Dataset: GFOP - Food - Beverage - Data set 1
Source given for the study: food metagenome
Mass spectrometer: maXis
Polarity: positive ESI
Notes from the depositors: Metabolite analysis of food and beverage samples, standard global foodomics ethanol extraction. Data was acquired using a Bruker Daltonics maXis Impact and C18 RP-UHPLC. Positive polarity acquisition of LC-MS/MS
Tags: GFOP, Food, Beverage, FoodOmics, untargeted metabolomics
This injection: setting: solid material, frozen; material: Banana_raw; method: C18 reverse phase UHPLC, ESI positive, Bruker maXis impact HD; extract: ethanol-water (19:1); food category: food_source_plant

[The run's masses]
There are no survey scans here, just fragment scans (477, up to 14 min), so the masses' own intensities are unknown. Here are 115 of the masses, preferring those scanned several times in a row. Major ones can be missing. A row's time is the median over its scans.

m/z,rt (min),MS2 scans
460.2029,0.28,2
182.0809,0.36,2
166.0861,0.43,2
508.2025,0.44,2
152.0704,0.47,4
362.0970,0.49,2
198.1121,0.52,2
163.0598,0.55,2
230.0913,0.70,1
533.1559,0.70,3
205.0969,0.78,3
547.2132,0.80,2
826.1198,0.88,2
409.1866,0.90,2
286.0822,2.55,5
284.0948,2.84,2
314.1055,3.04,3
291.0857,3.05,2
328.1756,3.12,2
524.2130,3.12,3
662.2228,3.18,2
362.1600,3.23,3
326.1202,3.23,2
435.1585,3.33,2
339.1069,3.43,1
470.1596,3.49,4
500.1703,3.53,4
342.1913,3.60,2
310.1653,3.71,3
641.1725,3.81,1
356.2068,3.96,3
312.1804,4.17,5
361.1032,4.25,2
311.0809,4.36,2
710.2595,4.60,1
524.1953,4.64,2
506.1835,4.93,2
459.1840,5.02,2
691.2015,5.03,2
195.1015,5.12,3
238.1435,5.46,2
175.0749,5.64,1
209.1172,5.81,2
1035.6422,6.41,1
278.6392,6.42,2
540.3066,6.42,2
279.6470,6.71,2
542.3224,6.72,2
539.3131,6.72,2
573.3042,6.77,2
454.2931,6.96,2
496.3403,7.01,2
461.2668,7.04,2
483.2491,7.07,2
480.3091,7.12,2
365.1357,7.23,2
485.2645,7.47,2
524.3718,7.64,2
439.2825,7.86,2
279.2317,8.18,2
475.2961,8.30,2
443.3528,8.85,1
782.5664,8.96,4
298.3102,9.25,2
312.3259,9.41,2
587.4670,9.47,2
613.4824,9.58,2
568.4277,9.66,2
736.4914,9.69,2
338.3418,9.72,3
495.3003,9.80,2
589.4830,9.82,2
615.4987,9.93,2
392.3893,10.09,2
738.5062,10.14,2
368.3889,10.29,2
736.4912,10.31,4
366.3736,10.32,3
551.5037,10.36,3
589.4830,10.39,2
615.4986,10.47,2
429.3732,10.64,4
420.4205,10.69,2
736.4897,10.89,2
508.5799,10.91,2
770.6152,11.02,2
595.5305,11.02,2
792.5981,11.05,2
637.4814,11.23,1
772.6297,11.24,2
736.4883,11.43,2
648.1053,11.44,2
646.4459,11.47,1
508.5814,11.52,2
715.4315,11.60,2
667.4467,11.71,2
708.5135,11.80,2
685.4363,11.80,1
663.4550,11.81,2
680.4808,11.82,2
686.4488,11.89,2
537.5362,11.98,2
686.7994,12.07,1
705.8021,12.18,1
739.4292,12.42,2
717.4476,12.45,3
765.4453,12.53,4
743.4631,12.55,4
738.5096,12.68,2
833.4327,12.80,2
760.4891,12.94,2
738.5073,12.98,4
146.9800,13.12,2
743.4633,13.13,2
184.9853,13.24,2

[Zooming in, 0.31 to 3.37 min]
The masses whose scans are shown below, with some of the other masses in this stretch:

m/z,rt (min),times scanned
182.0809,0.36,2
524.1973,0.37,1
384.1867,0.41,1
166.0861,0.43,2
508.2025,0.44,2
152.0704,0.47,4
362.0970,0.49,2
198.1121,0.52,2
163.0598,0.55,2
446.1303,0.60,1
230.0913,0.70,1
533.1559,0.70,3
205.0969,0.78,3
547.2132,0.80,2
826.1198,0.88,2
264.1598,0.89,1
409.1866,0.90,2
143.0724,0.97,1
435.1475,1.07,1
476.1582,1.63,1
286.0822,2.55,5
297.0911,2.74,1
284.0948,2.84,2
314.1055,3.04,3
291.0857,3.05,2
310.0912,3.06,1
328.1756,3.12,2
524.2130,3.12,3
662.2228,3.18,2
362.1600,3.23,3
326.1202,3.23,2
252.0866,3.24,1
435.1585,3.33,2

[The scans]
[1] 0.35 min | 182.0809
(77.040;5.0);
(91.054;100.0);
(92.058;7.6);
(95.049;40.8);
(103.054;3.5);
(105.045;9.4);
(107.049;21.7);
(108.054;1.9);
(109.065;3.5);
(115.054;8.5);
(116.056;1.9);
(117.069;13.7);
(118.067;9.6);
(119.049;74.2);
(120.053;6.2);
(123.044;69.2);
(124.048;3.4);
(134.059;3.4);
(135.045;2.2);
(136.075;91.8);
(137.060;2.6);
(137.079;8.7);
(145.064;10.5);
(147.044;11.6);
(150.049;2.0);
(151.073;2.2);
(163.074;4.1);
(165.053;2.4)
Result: [M+H]+, C9H11NO3, NC(Cc1ccc(O)cc1)C(=O)O, Tyrosine [level 2]. Class: Organic acids and derivatives > Carboxylic acids and derivatives.
Peak formulas, by exact mass: 91.054: C7H7+ benzyl/tropylium; 95.049: C6H7O+ (piece *c1ccc(O)cc1); 103.054: C8H7+ loss of CH5NO3; 107.049: C7H7O+ hydroxybenzyl; 109.065: C7H9O+ (piece *Cc1ccc(O)cc1); 119.049: C8H7O+ loss of CH5NO2; 123.044: C7H7O2+ loss of C2H5NO; 136.075: C8H10NO+ tyrosine immonium; 137.060: C8H9O2+ loss of CH3NO; 147.044: C9H7O2+ loss of H2O + NH3

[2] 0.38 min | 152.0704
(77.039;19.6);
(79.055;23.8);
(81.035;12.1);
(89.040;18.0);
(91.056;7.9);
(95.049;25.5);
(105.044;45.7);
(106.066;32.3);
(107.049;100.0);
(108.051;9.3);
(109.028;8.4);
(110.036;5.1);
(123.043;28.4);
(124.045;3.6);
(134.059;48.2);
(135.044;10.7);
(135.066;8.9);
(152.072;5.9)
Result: The ion is C8H10NO2+. Confidence 1.00.
Peak formulas, by exact mass: 77.039: C6H5+ loss of C2H5NO2; 79.055: C6H7+ loss of C2H3NO2; 95.049: C6H7O+ loss of C2H3NO; 107.049: C7H7O+ loss of CH3NO; 109.028: C6H5O2+ loss of C2H5N; 123.043: C7H7O2+ loss of CH3N; 135.044: C8H7O2+ loss of NH3; 152.072: C8H10NO2+ precursor

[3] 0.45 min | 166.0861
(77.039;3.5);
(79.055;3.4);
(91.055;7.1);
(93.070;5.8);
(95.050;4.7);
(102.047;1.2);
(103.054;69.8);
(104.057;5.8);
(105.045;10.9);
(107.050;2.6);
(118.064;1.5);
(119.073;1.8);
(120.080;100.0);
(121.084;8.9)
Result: Level 2: Phenylalanine | C9H11NO2 | [M+H]+ | NC(Cc1ccccc1)C(=O)O.
Peak formulas, by exact mass: 79.055: C6H7+ (piece *c1ccccc1); 91.055: C7H7+ benzyl/tropylium; 93.070: C7H9+ (piece *Cc1ccccc1); 95.050: C6H7O+ loss of C3H5NO; 103.054: C8H7+ loss of CH5NO2; 118.064: C8H8N+ loss of CH4O2; 120.080: C8H10N+ phenylalanine immonium

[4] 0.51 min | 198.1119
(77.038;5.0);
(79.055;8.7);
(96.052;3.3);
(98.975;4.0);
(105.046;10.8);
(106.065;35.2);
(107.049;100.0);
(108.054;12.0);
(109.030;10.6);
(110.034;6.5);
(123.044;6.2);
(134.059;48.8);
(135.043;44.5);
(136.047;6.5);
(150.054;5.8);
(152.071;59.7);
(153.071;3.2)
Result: C10H16NO3+; most likely C10H15NO3 as [M+H]+. No structure assigned. Confidence 1.00.
Possible structures for C10H15NO3 [M+H]+ (probability): 4-(2-amino-1-ethoxyethyl)benzene-1,2-diol, CCOC(CN)c1ccc(O)c(O)c1, p=0.33; other, p=0.67
Peak formulas, by exact mass: 77.038: C6H5+ loss of C4H11NO3; 106.065: C7H8N+ loss of C3H8O3; 107.049: C7H7O+ loss of C3H9NO2; 123.044: C7H7O2+ loss of C3H9NO; 134.059: C8H8NO+; 135.043: C8H7O2+; 152.071: C8H10NO2+ loss of C2H6O

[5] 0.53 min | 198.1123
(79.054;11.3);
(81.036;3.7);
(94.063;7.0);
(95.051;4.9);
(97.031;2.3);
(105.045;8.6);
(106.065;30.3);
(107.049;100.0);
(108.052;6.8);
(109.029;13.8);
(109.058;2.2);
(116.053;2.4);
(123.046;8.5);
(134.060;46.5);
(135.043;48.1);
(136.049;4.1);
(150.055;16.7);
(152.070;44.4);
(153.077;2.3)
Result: C10H16NO3+; most likely C10H15NO3 as [M+H]+. No structure assigned. Confidence 1.00.
Possible structures for C10H15NO3 [M+H]+ (probability): 4-(2-amino-1-ethoxyethyl)benzene-1,2-diol, CCOC(CN)c1ccc(O)c(O)c1, p=0.33; other, p=0.67
Peak formulas, by exact mass: 79.054: C6H7+ loss of C4H9NO3; 106.065: C7H8N+ loss of C3H8O3; 107.049: C7H7O+ loss of C3H9NO2; 109.029: C6H5O2+ loss of C4H11NO; 134.060: C8H8NO+; 135.043: C8H7O2+; 150.055: C8H8NO2+; 152.070: C8H10NO2+ loss of C2H6O

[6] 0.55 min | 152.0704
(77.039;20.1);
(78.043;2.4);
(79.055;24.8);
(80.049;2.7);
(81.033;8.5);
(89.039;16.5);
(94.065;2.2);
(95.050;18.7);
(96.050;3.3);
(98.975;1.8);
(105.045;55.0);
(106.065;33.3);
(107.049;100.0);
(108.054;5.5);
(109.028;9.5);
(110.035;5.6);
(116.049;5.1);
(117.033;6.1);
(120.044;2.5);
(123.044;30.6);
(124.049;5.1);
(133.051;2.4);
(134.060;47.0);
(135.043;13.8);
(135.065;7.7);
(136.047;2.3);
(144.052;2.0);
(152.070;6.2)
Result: The ion is C8H10NO2+. Confidence 1.00. Class: Phenols.
Possible structures for C8H11NO3 [M+H-H2O]+ (probability): Norepinephrine, NCC(O)c1ccc(O)c(O)c1, p=0.33; 2-(2-amino-1-hydroxyethyl)benzene-1,4-diol, NCC(O)c1cc(O)ccc1O, p=0.03; other, p=0.64
Peak formulas, by exact mass: 77.039: C6H5+ loss of C2H5NO2; 79.055: C6H7+ loss of C2H3NO2; 81.033: C5H5O+ loss of C3H5NO; 89.039: C7H5+ loss of CH5NO2; 95.050: C6H7O+ loss of C2H3NO; 106.065: C7H8N+ loss of CH2O2; 107.049: C7H7O+ loss of CH3NO; 109.028: C6H5O2+ loss of C2H5N; 116.049: C8H6N+ loss of 2 H2O; 117.033: C8H5O+ loss of H2O + NH3; 123.044: C7H7O2+ loss of CH3N; 134.060: C8H8NO+ loss of H2O; 135.043: C8H7O2+ loss of NH3; 152.070: C8H10NO2+ precursor

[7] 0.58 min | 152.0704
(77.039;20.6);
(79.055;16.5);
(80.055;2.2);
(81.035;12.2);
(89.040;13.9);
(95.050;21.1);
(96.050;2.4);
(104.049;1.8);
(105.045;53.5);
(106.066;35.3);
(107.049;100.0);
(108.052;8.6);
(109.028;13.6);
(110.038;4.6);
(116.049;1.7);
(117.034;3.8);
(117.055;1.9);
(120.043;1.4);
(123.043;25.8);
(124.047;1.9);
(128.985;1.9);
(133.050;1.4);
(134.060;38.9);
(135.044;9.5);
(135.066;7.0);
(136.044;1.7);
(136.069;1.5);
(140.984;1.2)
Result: The ion is C8H10NO2+. Confidence 1.00.
Peak formulas, by exact mass: 77.039: C6H5+ loss of C2H5NO2; 79.055: C6H7+ loss of C2H3NO2; 89.040: C7H5+ loss of CH5NO2; 95.050: C6H7O+ loss of C2H3NO; 106.066: C7H8N+ loss of CH2O2; 107.049: C7H7O+ loss of CH3NO; 109.028: C6H5O2+ loss of C2H5N; 134.060: C8H8NO+ loss of H2O; 135.044: C8H7O2+ loss of NH3

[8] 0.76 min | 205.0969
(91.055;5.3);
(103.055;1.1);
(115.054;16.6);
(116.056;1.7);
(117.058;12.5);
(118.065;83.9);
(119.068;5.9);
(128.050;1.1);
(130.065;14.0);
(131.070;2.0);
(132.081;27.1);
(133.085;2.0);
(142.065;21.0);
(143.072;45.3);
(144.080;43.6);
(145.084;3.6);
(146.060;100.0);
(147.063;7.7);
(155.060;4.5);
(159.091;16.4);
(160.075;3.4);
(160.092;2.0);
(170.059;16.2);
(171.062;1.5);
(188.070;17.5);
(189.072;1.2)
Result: [M+H]+ of Tryptophan (C11H12N2O2); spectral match. NC(Cc1c[nH]c2ccccc12)C(=O)O Isomers are not excluded.
Peak formulas, by exact mass: 91.055: C7H7+ loss of C4H6N2O2; 115.054: C9H7+ loss of C2H6N2O2; 117.058: C8H7N+•; 118.065: C8H8N+ (piece *c1c[nH]c2ccccc12); 130.065: C9H8N+ indolylmethyl (quinolinium); 132.081: C9H10N+ (piece *Cc1c[nH]c2ccccc12); 142.065: C10H8N+ loss of CH5NO2; 143.072: C10H9N+•; 144.080: C10H10N+ loss of CH3NO2; 146.060: C9H8NO+ loss of C2H5NO; 159.091: C10H11N2+ tryptophan immonium; 170.059: C11H8NO+ loss of H2O + NH3; 188.070: C11H10NO2+ loss of NH3

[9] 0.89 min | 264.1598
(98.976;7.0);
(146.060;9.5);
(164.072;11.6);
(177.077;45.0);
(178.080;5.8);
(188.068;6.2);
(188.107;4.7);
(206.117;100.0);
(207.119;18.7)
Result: The ion is C15H22NO3+. Confidence 0.97.
Peak formulas, by exact mass: 146.060: C9H8NO+ loss of C6H14O2; 177.077: C10H11NO2+•; 188.107: C12H14NO+ loss of C3H8O2; 206.117: C12H16NO2+ loss of C3H6O

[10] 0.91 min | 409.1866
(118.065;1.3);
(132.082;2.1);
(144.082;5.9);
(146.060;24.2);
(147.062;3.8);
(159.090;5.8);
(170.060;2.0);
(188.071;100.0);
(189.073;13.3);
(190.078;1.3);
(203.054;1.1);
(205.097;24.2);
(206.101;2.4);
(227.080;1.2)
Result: The ion is C22H25N4O4+. Confidence 0.99. Class: Indoles and derivatives.
Peak formulas, by exact mass: 144.082: C10H10N+; 146.060: C9H8NO+; 188.071: C11H10NO2+; 205.097: C11H13N2O2+

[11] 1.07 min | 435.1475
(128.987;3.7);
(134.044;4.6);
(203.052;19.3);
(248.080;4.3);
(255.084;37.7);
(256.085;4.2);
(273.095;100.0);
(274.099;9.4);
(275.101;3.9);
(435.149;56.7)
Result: C16H28NaO12+; most likely C16H28O12 as [M+Na]+. No structure assigned. Confidence 0.98.
Peak formulas, by exact mass: 203.052: C6H12NaO6+; 255.084: C10H16NaO6+ loss of C6H12O6; 273.095: C10H18NaO7+ loss of C6H10O5; 435.149: C16H28NaO12+ precursor

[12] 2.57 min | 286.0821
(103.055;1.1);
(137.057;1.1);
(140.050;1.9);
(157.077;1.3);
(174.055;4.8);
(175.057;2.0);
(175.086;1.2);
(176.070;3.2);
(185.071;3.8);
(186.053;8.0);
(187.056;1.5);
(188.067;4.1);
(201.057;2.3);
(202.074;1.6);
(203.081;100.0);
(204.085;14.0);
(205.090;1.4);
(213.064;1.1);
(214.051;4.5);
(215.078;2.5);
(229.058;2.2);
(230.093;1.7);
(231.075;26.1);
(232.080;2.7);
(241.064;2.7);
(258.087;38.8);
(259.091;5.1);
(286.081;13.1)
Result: Neutral losses: CO to 258.087. Formula candidates: C14H12N3O4+, score 0.69. Top candidate: [M+H]+ of C14H11N3O4. If C14H12N3O4+: peaks explained: 258.087 C13H12N3O3+, 231.075 C12H11N2O3+, 214.051 C12H8NO3+, 203.081 C11H11N2O2+, 174.055 C10H8NO2+.

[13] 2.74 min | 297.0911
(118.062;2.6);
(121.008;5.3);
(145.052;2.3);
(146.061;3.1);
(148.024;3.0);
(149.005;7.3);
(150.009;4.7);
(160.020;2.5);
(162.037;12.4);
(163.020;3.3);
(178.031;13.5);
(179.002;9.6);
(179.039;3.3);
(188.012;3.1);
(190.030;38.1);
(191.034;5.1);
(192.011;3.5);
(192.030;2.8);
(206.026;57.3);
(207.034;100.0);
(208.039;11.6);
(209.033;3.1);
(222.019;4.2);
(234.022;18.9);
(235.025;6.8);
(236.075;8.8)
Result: Formula candidates: C13H17N2O4S+, score 0.22.

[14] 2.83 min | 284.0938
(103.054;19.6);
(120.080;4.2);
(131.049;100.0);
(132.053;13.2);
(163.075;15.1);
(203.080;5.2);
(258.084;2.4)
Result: The ion is C13H18NO4S+. Confidence 1.00. Class: Carboxylic acids and derivatives.
Peak formulas, by exact mass: 103.054: C8H7+ loss of C5H11NO4S; 120.080: C8H10N+ loss of C5H8O4S; 131.049: C9H7O+ loss of C4H11NO3S; 163.075: C10H11O2+ loss of C3H7NO2S

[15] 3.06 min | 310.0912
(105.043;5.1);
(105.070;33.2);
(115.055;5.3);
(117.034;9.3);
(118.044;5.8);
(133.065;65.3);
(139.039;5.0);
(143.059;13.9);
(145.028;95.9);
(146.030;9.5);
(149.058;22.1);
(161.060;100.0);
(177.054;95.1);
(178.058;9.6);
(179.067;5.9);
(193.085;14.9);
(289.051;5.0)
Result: Tentative composition C14H16NO7+. A better scan would help confirm this. Confidence 0.83.
Peak formulas, by exact mass: 105.070: C8H9+; 115.055: C9H7+ loss of C5H9NO7; 117.034: C8H5O+ loss of C6H11NO6; 133.065: C9H9O+ loss of C5H7NO6; 139.039: C7H7O3+ loss of C7H9NO4; 145.028: C9H5O2+ loss of C5H11NO5; 161.060: C10H9O2+ loss of C4H7NO5; 177.054: C10H9O3+ loss of C4H7NO4; 193.085: C11H13O3+ loss of C3H3NO4

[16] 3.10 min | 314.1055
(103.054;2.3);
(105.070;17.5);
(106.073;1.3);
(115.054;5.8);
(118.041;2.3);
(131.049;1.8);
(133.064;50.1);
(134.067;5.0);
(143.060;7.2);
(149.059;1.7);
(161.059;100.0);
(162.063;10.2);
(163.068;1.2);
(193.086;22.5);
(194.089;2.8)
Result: The ion is C14H20NO5S+. Confidence 0.99.
Peak formulas, by exact mass: 105.070: C8H9+; 115.054: C9H7+ loss of C5H13NO5S; 133.064: C9H9O+ loss of C5H11NO4S; 161.059: C10H9O2+ loss of C4H11NO3S; 193.086: C11H13O3+ loss of C3H7NO2S

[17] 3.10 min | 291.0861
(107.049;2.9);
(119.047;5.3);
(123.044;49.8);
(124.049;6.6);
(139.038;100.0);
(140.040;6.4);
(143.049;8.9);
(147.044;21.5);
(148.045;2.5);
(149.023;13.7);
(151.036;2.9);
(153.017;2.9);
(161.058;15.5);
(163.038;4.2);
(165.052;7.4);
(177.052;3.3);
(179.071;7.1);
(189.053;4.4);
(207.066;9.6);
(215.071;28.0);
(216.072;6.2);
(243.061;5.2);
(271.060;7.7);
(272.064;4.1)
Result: Formula C15H14O6, ion [M+H]+. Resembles epicatechin (Oc1ccc(C2Oc3cc(O)cc(O)c3CC2O)cc1O) but not peak for peak; possibly an isomer. Alternative with the same formula: 3`,4,4`,5,7-Pentahydroxyflavan (Oc1cc(O)c2c(c1)OC(c1ccc(O)c(O)c1)CC2O). Compound class: Flavonoids.
Peak formulas, by exact mass: 123.044: C7H7O2+ loss of C8H8O4; 139.038: C7H7O3+ loss of C8H8O3; 143.049: C10H7O+ loss of C5H8O5; 147.044: C9H7O2+ loss of C6H8O4; 163.038: C9H7O3+ loss of C6H8O3; 179.071: C10H11O3+ loss of C5H4O3; 207.066: C11H11O4+ loss of C4H4O2

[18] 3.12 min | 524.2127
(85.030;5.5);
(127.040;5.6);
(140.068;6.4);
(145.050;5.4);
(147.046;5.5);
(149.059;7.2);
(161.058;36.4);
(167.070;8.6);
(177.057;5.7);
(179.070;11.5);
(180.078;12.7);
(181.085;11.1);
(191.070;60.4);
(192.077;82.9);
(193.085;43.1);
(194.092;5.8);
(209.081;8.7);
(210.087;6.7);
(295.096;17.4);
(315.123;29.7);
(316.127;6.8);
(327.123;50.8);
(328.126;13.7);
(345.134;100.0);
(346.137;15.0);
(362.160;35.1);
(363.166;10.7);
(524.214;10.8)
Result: Tentative composition C25H34NO11+. Confidence 0.54.
Peak formulas, by exact mass: 145.050: C6H9O4+; 149.059: C9H9O2+; 167.070: C9H11O3+; 179.070: C10H11O3+; 180.078: C10H12O3+•; 181.085: C10H13O3+; 191.070: C11H11O3+; 193.085: C11H13O3+; 209.081: C11H13O4+; 315.123: C18H19O5+; 327.123: C19H19O5+ loss of C6H15NO6; 345.134: C19H21O6+ loss of C6H13NO5; 362.160: C19H24NO6+ loss of C6H10O5; 524.214: C25H34NO11+ precursor

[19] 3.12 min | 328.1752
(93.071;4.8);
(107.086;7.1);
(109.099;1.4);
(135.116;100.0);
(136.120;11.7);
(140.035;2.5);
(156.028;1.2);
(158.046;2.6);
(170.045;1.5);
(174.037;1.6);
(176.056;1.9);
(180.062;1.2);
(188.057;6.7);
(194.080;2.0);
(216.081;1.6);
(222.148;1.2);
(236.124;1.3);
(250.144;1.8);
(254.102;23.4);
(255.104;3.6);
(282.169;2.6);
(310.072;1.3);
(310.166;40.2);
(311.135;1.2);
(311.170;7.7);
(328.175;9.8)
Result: C16H26NO6+; most likely C16H25NO6 as [M+H]+. No structure assigned. Confidence 0.88.
Peak formulas, by exact mass: 93.071: C7H9+; 107.086: C8H11+; 135.116: C10H15+ loss of C6H11NO6; 254.102: C12H16NO5+ loss of C4H10O; 310.166: C16H24NO5+ loss of H2O; 328.175: C16H26NO6+ precursor

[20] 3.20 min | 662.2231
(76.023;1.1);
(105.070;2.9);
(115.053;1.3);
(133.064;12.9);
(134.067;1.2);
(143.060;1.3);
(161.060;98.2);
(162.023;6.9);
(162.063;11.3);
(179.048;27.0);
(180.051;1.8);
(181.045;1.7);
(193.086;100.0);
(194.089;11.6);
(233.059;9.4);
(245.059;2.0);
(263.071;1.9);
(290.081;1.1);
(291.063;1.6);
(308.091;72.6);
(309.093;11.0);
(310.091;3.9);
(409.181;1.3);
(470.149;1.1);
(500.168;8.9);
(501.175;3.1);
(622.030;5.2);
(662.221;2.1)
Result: C27H40N3O14S+; most likely C27H39N3O14S as [M+H]+. No structure assigned. Confidence 0.83.
Possible structures for C27H39N3O14S [M+H]+ (probability): COc1cc(C=CCSCC(NC(=O)CCC(N)C(=O)O)C(=O)NCC(=O)O)cc(OC)c1OC1OC(CO)C(O)C(O)C1O (in silico), p=0.21; other, p=0.79
Peak formulas, by exact mass: 133.064: C9H9O+; 161.060: C10H9O2+; 162.023: C5H8NO3S+; 193.086: C11H13O3+; 500.168: C21H30N3O9S+ loss of C6H10O5; 662.221: C27H40N3O14S+ precursor

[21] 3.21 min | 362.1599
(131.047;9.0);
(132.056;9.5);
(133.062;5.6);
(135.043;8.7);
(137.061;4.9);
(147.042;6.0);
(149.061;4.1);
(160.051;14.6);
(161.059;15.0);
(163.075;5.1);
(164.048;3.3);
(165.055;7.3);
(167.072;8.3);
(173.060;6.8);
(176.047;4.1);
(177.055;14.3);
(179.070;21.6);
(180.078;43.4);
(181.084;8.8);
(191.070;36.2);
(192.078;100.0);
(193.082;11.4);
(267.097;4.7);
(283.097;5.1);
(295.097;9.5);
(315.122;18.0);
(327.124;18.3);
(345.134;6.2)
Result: C19H24NO6+; most likely C19H20O6 as [M+NH4]+. No structure assigned. Confidence 0.74.
Peak formulas, by exact mass: 135.043: C8H7O2+; 160.051: C10H8O2+•; 161.059: C10H9O2+; 163.075: C10H11O2+ loss of C9H13NO4; 165.055: C9H9O3+ loss of C10H15NO3; 173.060: C11H9O2+ loss of C8H15NO4; 177.055: C10H9O3+ loss of C9H15NO3; 179.070: C10H11O3+ loss of C9H13NO3; 180.078: C10H12O3+•; 191.070: C11H11O3+ loss of C8H13NO3; 192.078: C11H12O3+•; 283.097: C17H15O4+; 295.097: C18H15O4+; 315.122: C18H19O5+ loss of CH5NO; 327.124: C19H19O5+ loss of H2O + NH3; 345.134: C19H21O6+ loss of NH3

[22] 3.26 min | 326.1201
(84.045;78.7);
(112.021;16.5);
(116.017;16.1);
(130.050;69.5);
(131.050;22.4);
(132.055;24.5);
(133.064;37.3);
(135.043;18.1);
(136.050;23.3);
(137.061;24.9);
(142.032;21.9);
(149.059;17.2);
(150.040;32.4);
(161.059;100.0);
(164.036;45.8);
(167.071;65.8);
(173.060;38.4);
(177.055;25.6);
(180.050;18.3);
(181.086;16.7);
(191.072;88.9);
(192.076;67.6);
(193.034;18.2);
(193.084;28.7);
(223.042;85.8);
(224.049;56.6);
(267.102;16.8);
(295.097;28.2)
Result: Fragments with one fitting formula: 132.055 C7H6N3+, 130.050 C5H8NO3+, 84.045 C4H6NO+.

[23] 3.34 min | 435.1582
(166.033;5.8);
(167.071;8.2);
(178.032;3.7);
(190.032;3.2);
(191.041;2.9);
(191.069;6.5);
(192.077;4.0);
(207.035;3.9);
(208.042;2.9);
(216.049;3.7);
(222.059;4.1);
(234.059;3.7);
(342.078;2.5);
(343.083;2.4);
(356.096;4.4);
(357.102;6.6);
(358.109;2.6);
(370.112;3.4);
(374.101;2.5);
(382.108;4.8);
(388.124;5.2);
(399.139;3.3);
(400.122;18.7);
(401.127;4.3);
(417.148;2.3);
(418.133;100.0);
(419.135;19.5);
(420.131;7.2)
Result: Neutral losses: NH3 to 418.133, H2O + NH3 to 400.122. Formula candidates: C21H27N2O6S+, score 0.71. Top candidate: [M+H]+ of C21H26N2O6S. If C21H27N2O6S+: fragments: 418.133 C21H24NO6S+, 400.122 C21H22NO5S+, 382.108 C21H20NO4S+, 356.096 C19H18NO4S+, 222.059 C11H12NO2S+, 167.071 C9H11O3+, 166.033 C8H8NOS+.

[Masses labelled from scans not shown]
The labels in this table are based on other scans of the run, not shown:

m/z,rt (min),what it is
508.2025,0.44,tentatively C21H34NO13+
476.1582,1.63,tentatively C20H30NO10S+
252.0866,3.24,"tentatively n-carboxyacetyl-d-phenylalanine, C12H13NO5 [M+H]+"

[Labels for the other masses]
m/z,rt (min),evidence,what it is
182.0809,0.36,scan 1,"putatively Tyrosine, C9H11NO3 [M+H]+"
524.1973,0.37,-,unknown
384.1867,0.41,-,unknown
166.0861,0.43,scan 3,"putatively Phenylalanine, C9H11NO2 [M+H]+"
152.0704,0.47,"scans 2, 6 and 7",C8H10NO2+
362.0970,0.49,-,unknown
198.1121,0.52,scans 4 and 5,probably C10H15NO3 [M+H]+
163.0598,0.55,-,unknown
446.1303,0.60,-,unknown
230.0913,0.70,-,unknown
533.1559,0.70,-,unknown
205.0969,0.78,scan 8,"putatively Tryptophan, C11H12N2O2 [M+H]+"
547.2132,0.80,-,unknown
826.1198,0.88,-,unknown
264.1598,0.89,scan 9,C15H22NO3+
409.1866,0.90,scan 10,C22H25N4O4+
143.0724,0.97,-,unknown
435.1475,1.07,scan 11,probably C16H28O12 [M+Na]+
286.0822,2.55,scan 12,unknown
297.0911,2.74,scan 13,unknown
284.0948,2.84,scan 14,C13H18NO4S+
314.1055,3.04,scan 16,C14H20NO5S+
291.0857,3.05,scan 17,"tentatively epicatechin or an isomer, C15H14O6 [M+H]+"
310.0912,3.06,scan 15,tentatively C14H16NO7+
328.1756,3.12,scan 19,probably C16H25NO6 [M+H]+
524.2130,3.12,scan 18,tentatively C25H34NO11+
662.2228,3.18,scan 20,probably C27H39N3O14S [M+H]+
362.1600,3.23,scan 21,probably C19H20O6 [M+NH4]+
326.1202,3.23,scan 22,unknown
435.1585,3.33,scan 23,unknown